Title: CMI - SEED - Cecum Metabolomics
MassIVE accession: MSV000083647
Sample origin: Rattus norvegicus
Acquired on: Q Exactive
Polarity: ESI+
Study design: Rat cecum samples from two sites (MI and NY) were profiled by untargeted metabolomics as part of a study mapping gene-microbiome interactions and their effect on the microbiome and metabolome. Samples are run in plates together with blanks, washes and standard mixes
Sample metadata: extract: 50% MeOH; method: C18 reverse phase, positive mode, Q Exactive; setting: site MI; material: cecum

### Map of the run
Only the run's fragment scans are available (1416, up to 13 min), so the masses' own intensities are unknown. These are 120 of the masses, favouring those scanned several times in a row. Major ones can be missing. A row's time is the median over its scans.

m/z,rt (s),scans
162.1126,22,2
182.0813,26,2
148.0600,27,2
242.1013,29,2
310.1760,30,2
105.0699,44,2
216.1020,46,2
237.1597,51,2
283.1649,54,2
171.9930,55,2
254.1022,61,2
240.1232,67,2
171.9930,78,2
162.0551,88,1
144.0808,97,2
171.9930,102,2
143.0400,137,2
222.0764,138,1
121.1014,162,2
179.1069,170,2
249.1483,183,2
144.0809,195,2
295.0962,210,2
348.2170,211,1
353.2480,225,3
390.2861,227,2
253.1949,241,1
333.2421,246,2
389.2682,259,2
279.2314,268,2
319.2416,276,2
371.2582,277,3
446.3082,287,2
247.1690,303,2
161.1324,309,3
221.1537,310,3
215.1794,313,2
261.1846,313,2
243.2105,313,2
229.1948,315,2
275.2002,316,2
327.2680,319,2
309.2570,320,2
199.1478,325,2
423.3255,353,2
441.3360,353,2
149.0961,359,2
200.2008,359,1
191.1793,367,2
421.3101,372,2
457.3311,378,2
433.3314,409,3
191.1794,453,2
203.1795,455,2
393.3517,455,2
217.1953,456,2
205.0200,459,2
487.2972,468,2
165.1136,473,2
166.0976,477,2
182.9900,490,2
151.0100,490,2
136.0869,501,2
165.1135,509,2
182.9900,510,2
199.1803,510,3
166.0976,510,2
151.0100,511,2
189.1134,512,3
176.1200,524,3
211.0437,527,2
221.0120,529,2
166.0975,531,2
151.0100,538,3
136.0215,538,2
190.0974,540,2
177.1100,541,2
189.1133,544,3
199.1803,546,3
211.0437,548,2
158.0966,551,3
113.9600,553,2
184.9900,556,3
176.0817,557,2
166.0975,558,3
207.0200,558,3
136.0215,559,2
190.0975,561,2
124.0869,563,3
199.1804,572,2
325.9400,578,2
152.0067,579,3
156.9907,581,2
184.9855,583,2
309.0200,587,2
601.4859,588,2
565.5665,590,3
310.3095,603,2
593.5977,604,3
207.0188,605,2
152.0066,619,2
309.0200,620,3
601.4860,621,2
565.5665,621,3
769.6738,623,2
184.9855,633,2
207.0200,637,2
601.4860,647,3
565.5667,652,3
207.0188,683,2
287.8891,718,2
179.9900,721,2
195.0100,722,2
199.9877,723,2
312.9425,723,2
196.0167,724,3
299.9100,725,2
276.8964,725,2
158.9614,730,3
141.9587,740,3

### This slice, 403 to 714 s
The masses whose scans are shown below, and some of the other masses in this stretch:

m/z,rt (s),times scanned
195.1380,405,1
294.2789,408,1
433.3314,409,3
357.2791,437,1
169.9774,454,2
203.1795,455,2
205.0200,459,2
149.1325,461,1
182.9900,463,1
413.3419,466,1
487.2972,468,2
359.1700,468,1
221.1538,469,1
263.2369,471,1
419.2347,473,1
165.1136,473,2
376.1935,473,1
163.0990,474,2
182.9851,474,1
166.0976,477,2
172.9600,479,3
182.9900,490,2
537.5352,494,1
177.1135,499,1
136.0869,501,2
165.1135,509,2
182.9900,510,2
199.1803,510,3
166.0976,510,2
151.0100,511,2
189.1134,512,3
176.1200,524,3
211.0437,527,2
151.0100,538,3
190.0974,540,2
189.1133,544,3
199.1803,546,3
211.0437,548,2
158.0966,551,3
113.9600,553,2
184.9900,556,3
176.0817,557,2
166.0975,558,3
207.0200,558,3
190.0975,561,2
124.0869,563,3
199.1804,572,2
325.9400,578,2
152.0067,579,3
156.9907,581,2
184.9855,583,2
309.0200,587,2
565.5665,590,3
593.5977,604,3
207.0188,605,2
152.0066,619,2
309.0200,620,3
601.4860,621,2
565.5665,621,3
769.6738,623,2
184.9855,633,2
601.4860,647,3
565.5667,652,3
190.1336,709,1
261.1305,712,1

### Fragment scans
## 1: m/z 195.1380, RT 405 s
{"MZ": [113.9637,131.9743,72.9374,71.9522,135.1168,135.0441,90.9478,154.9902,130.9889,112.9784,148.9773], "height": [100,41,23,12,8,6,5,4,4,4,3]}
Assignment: C12H19O2+; most likely C12H18O2 as [M+H]+. No structure assigned. Much of the strong signal is not assigned to this ion.

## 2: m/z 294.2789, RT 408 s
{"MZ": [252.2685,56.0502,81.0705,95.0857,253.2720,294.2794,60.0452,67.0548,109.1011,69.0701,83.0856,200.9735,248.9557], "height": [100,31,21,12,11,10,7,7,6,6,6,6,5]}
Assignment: Best ion formula, uncertain: C19H36NO+. (p = 0.77).
Peak formulas, by exact mass: 56.0502 C3H6N+; 60.0452 C2H6NO+; 67.0548 C5H7+; 69.0701 C5H9+; 81.0705 C6H9+; 83.0856 C6H11+; 95.0857 C7H11+; 109.1011 C8H13+; 252.2685 C17H34N+; 294.2794 precursor
Possible structures for C19H37NO2 [M+H-H2O]+ (probability): CCCCCCCCCCCCC=CC(O)C(C)NC(C)=O (in silico), p=10%; CCCCCCCCCCCCCC=CC(O)CNC(C)=O (in silico), p=4%; other, p=86%

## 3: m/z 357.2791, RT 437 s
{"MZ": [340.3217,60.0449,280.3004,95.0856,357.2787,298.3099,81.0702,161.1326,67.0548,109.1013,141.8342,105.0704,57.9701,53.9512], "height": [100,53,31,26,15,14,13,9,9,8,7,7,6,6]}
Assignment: Ion formula C24H37O2+; adduct and structure open. A better scan would help confirm this. Much of the strong signal is not assigned to this ion.

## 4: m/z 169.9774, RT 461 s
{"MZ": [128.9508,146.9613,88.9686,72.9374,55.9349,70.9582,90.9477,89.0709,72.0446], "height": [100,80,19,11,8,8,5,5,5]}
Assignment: Reads as inorganic or metal-containing ion. (p = 0.80)

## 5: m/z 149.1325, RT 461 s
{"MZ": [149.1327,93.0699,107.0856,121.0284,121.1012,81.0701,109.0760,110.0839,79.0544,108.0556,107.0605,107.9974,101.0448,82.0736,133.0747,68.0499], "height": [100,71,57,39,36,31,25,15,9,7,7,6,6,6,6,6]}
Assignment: C11H17+; most likely C11H18O as [M+H-H2O]+. No structure assigned. A better scan would help confirm this. (p = 0.71).
Peak formulas, by exact mass: 79.0544 C6H7+; 81.0701 C6H9+; 93.0699 C7H9+; 107.0856 C8H11+; 121.1012 C9H13+; 149.1327 precursor
Possible structures for C11H18O [M+H-H2O]+ (probability): 2-(4-methylcyclohex-3-en-1-yl)but-3-en-2-ol, C=CC(C)(O)C1CC=C(C)CC1, p=21%; (2-methyl-5-prop-1-en-2-ylcyclohexen-1-yl)methanol, C=C(C)C1CCC(C)=C(CO)C1, p=9%; 3-[(1S)-4-methylcyclohex-3-en-1-yl]but-2-en-1-ol, CC1=CCC(C(C)=CCO)CC1, p=5%; C=CC(C)=CCCC(C)(O)C=C (in silico), p=4%; Nopol, CC1(C)C2CC=C(CCO)C1C2, p=4%; other, p=57%

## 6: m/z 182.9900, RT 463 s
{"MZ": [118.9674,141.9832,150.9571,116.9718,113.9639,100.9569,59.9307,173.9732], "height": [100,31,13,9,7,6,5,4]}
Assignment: Reads as inorganic or metal-containing ion. (p = 0.80)

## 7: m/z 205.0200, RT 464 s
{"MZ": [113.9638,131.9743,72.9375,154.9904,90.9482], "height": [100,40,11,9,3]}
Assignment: Reads as inorganic or metal-containing ion. (p = 0.80)

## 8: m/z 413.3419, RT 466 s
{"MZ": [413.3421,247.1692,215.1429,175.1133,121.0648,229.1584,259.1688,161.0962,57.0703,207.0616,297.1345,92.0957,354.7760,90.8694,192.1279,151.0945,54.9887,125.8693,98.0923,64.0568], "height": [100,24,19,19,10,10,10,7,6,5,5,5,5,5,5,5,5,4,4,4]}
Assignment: Best ion formula, uncertain: C28H45O2+. A better scan would help confirm this. (p = 0.69).
Peak formulas, by exact mass: 57.0703 C4H9+; 121.0648 C8H9O+; 161.0962 C11H13O+; 215.1429 C15H19O+; 229.1584 C16H21O+; 247.1692 C16H23O2+; 259.1688 C17H23O2+; 413.3421 precursor
Possible structures for C28H44O2 [M+H]+ (probability): (4-hexylcyclohexyl) 4-(4-propylcyclohexyl)benzoate, CCCCCCC1CCC(OC(=O)c2ccc(C3CCC(CCC)CC3)cc2)CC1, p=16%; CCCCCCCCCCC1Cc2cc(O)ccc2C2CCC3(C)C(O)CCC3C12, p=8%; C=C(CCC(C)C1CCC2C3=C(CCC21C)C1(C)CCC(O)CC1C(=C)O3)C(C)C, p=3%; other, p=73%

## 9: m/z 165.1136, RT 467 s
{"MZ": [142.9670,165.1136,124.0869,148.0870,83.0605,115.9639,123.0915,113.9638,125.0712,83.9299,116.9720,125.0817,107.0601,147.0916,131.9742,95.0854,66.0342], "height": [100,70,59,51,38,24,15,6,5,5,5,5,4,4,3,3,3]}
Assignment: Best ion formula, uncertain: C8H13N4+. (p = 0.80).
Peak formulas, by exact mass: 83.0605 C4H7N2+; 107.0601 C6H7N2+; 123.0915 C7H11N2+; 124.0869 C6H10N3+; 125.0817 C5H9N4+; 148.0870 C8H10N3+; 165.1136 precursor

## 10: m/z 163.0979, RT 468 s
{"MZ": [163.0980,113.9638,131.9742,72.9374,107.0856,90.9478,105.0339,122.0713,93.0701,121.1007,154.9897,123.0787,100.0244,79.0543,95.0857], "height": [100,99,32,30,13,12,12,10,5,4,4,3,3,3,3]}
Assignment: Best ion formula, uncertain: C8H11N4+. The call may need more than this one scan. Much of the strong signal is not assigned to this ion.

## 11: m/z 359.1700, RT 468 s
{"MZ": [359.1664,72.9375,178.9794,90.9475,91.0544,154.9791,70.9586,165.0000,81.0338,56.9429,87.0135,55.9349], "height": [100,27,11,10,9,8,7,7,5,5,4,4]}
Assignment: Reads as iron adduct ion (FeC17H35O2S+). A better scan would help confirm this. (p = 0.75)

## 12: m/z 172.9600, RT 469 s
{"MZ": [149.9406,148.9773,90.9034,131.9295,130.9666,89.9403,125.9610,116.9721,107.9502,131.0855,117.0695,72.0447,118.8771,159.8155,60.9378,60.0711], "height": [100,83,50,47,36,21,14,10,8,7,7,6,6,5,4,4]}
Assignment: Reads as inorganic or metal-containing ion. (p = 0.80)

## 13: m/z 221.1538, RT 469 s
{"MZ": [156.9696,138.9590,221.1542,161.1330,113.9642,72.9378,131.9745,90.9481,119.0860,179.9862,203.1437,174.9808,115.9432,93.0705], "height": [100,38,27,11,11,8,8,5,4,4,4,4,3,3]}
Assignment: Best ion formula, uncertain: C14H21O2+. Much of the strong signal is not assigned to this ion.

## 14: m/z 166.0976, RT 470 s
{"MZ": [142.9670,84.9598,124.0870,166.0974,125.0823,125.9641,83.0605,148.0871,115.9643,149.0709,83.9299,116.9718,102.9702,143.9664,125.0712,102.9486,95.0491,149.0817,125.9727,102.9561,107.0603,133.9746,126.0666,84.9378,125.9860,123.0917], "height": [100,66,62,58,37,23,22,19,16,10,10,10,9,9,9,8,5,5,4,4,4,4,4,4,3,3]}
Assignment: C8H12N3O+; most likely C8H11N3O as [M+H]+. No structure assigned.

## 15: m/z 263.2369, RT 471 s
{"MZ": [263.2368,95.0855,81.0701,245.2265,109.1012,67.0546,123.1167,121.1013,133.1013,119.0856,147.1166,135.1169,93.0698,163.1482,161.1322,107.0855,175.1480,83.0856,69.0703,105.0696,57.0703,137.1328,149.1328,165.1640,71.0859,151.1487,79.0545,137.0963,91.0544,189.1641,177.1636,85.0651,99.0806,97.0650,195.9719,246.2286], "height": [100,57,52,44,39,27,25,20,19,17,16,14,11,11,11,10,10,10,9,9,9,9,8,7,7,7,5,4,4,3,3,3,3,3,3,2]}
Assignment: Ion formula C18H31O+; adduct and structure open. (p = 1.00). Likely class: Fatty Acyls.
Peak formulas, by exact mass: 57.0703 C4H9+; 67.0546 C5H7+; 69.0703 C5H9+; 71.0859 C5H11+; 79.0545 C6H7+; 81.0701 C6H9+; 83.0856 C6H11+; 85.0651 C5H9O+; 91.0544 C7H7+; 93.0698 C7H9+; 95.0855 C7H11+; 97.0650 C6H9O+; 99.0806 C6H11O+; 105.0696 C8H9+; 107.0855 C8H11+; 109.1012 C8H13+; 119.0856 C9H11+; 121.1013 C9H13+; 123.1167 C9H15+; 133.1013 C10H13+; 135.1169 C10H15+; 137.0963 C9H13O+; 137.1328 C10H17+; 147.1166 C11H15+; 149.1328 C11H17+; 151.1487 C11H19+; 161.1322 C12H17+; 163.1482 C12H19+; 165.1640 C12H21+; 175.1480 C13H19+; 177.1636 C13H21+; 189.1641 C14H21+; 245.2265 C18H29+; 263.2368 precursor

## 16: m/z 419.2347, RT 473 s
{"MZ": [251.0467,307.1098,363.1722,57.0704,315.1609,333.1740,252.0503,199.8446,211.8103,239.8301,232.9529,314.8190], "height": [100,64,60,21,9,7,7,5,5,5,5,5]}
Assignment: Tentatively CC(C)(C)c1ccc(OP(=O)(O)Oc2ccccc2C(C)(C)C)c(C(C)(C)C)c1 or a related isomer (C24H35O4P, [M+H]+). (p = 0.50). Likely class: Organic phosphoric acids and derivatives.
Peak formulas, by exact mass: 57.0704 C4H9+; 251.0467 C12H12O4P+; 307.1098 C16H20O4P+; 363.1722 C20H28O4P+
Possible structures for C24H35O4P [M+H]+ (probability): CC(C)(C)c1ccc(OP(=O)(O)Oc2ccccc2C(C)(C)C)c(C(C)(C)C)c1, p=22%; CC(C)(C)c1ccc(OP(=O)(O)Oc2ccc(C(C)(C)C)cc2C(C)(C)C)cc1 (in silico), p=5%; other, p=73%

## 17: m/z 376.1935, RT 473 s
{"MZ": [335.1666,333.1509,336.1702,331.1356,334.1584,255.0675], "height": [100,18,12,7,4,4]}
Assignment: Candidate ion formulas, none certain: C21H30NO3S+ 0.18.

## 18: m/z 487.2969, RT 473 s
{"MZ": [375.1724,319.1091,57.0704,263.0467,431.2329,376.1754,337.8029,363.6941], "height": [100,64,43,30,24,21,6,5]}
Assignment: [M+H]+ of C29H43O4P; best candidate, uncertain: CC(C)(C)c1cc2c(c(C(C)(C)C)c1)OP(=O)(O)Oc1c(cc(C(C)(C)C)cc1C(C)(C)C)C2. (p = 0.52). Likely class: Organic phosphoric acids and derivatives.
Peak formulas, by exact mass: 57.0704 C4H9+; 263.0467 C13H12O4P+; 319.1091 C17H20O4P+; 375.1724 C21H28O4P+; 431.2329 C25H36O4P+
Possible structures for C29H43O4P [M+H]+ (probability): CC(C)(C)c1cc2c(c(C(C)(C)C)c1)OP(=O)(O)Oc1c(cc(C(C)(C)C)cc1C(C)(C)C)C2, p=52%; CC(C)(C)c1ccc2c(C(C)(C)C)c1Cc1c(C(C)(C)C)ccc(c1C(C)(C)C)OP(=O)(O)O2, p=4%; COP1(=O)Oc2c(cc(C(C)(C)C)cc2C(C)(C)C)-c2cc(C(C)(C)C)cc(C(C)(C)C)c2O1, p=4%; CC(C)(C)c1cc2c(c(C(C)(C)C)c1)Cc1c(cc(C(C)(C)C)cc1C(C)(C)C)OP(=O)(O)O2, p=4%; other, p=36%

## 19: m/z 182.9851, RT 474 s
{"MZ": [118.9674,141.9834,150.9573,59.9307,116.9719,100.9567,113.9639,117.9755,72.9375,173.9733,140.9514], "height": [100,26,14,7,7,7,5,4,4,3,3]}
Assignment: Reads as inorganic or metal-containing ion. (p = 0.80)

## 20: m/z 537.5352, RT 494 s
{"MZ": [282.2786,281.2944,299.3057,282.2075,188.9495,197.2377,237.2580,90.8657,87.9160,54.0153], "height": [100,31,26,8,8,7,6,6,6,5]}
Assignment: Likely N-[2-(hexadecanoylamino)ethyl]hexadecanamide, CCCCCCCCCCCCCCCC(=O)NCCNC(=O)CCCCCCCCCCCCCCC or a close isomer (C34H68N2O2, [M+H]+). (p = 0.71). Likely class: Fatty Acyls.
Peak formulas, by exact mass: 237.2580 C17H33+; 281.2944 C18H37N2+; 282.2786 C18H36NO+; 299.3057 C18H39N2O+

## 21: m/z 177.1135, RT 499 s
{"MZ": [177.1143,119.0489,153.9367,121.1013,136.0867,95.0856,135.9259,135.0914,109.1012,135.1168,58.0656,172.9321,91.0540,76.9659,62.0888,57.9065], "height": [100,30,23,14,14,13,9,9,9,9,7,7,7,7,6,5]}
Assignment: Best ion formula, uncertain: C9H13N4+. A better scan would help confirm this.

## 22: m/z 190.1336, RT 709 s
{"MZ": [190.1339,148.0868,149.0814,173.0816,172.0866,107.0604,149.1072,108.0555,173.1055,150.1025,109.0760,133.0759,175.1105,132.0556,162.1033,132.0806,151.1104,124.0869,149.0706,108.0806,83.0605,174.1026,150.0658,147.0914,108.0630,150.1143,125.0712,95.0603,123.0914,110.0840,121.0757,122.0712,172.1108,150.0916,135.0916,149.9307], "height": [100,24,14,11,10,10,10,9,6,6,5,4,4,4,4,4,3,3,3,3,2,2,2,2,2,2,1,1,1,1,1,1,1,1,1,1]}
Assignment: Best ion formula, uncertain: C11H16N3+. A better scan would help confirm this. (p = 0.85).
Peak formulas, by exact mass: 83.0605 C4H7N2+; 95.0603 C5H7N2+; 107.0604 C6H7N2+; 108.0555 C5H6N3+; 108.0806 C7H10N+; 109.0760 C6H9N2+; 121.0757 C7H9N2+; 122.0712 C6H8N3+; 123.0914 C7H11N2+; 124.0869 C6H10N3+; 132.0556 C7H6N3+; 132.0806 C9H10N+; 133.0759 C8H9N2+; 147.0914 C9H11N2+; 148.0868 C8H10N3+; 149.1072 C9H13N2+; 150.1025 C8H12N3+; 151.1104 C8H13N3+•; 162.1033 C9H12N3+; 174.1026 C10H12N3+; 175.1105 C10H13N3+•; 190.1339 precursor

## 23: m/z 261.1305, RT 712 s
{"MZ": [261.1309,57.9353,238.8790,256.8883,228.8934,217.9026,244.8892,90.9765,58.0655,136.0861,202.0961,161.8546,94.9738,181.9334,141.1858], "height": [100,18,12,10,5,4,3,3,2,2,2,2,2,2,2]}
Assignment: Reads as inorganic or metal-containing ion. (p = 0.80)

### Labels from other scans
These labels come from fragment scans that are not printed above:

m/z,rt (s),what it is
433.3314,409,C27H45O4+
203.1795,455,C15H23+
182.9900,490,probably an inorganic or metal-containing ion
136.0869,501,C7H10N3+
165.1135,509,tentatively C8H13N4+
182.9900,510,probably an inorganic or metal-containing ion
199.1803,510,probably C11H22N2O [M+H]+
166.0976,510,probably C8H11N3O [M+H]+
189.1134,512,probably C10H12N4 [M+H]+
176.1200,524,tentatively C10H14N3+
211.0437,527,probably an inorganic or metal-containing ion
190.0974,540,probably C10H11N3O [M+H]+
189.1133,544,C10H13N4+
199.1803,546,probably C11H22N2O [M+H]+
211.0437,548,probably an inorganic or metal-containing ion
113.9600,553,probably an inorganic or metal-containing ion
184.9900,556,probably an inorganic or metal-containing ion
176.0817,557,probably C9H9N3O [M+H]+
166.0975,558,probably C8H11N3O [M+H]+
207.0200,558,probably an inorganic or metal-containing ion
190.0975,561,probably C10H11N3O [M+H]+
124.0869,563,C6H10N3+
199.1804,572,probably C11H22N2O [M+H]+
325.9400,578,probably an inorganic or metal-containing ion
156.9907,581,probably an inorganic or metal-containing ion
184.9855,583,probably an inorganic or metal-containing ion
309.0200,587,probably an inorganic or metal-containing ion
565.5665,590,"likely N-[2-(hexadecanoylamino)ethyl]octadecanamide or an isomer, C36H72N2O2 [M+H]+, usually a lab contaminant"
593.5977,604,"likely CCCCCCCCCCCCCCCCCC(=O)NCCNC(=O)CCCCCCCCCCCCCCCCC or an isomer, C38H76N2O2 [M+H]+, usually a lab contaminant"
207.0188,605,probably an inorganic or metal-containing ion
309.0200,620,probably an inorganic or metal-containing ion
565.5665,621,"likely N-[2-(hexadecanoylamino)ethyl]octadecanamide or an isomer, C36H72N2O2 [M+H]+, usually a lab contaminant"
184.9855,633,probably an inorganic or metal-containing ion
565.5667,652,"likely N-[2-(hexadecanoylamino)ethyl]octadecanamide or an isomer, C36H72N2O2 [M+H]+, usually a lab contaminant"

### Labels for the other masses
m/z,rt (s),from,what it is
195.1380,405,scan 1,probably C12H18O2 [M+H]+ (the spectrum may be mixed)
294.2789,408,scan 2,tentatively C19H36NO+
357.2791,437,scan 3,probably C24H37O2+ (the spectrum may be mixed)
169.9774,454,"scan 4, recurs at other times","probably an inorganic or metal-containing ion (perhaps background, or a peak's tail)"
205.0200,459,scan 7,probably an inorganic or metal-containing ion
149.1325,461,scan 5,probably C11H18O [M+H-H2O]+
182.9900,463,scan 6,probably an inorganic or metal-containing ion
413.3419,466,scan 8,tentatively C28H45O2+
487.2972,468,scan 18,"tentatively CC(C)(C)c1cc2c(c(C(C)(C)C)c1)OP(=O)(O)Oc1c(cc(C(C)(C)C)cc1C(C)(C)C)C2, C29H43O4P [M+H]+, usually a lab contaminant"
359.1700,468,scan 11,probably an iron adduct ion
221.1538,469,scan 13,tentatively C14H21O2+ (the spectrum may be mixed)
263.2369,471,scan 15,C18H31O+
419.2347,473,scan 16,"tentatively CC(C)(C)c1ccc(OP(=O)(O)Oc2ccccc2C(C)(C)C)c(C(C)(C)C)c1 or an isomer, C24H35O4P [M+H]+, usually a lab contaminant"
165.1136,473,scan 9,tentatively C8H13N4+
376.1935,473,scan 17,unknown
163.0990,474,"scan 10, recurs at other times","tentatively C8H11N4+ (the spectrum may be mixed) (perhaps background, or a peak's tail)"
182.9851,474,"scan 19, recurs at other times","probably an inorganic or metal-containing ion (perhaps background, or a peak's tail)"
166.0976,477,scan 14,probably C8H11N3O [M+H]+
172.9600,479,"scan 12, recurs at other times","probably an inorganic or metal-containing ion (perhaps background, or a peak's tail)"
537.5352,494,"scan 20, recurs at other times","likely N-[2-(hexadecanoylamino)ethyl]hexadecanamide or an isomer, C34H68N2O2 [M+H]+, usually a lab contaminant (perhaps background, or a peak's tail)"
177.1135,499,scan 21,tentatively C9H13N4+
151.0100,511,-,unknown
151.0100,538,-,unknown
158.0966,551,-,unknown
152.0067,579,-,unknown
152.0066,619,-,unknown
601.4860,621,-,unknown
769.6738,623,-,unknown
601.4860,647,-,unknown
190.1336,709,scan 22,tentatively C11H16N3+
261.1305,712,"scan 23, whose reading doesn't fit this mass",unknown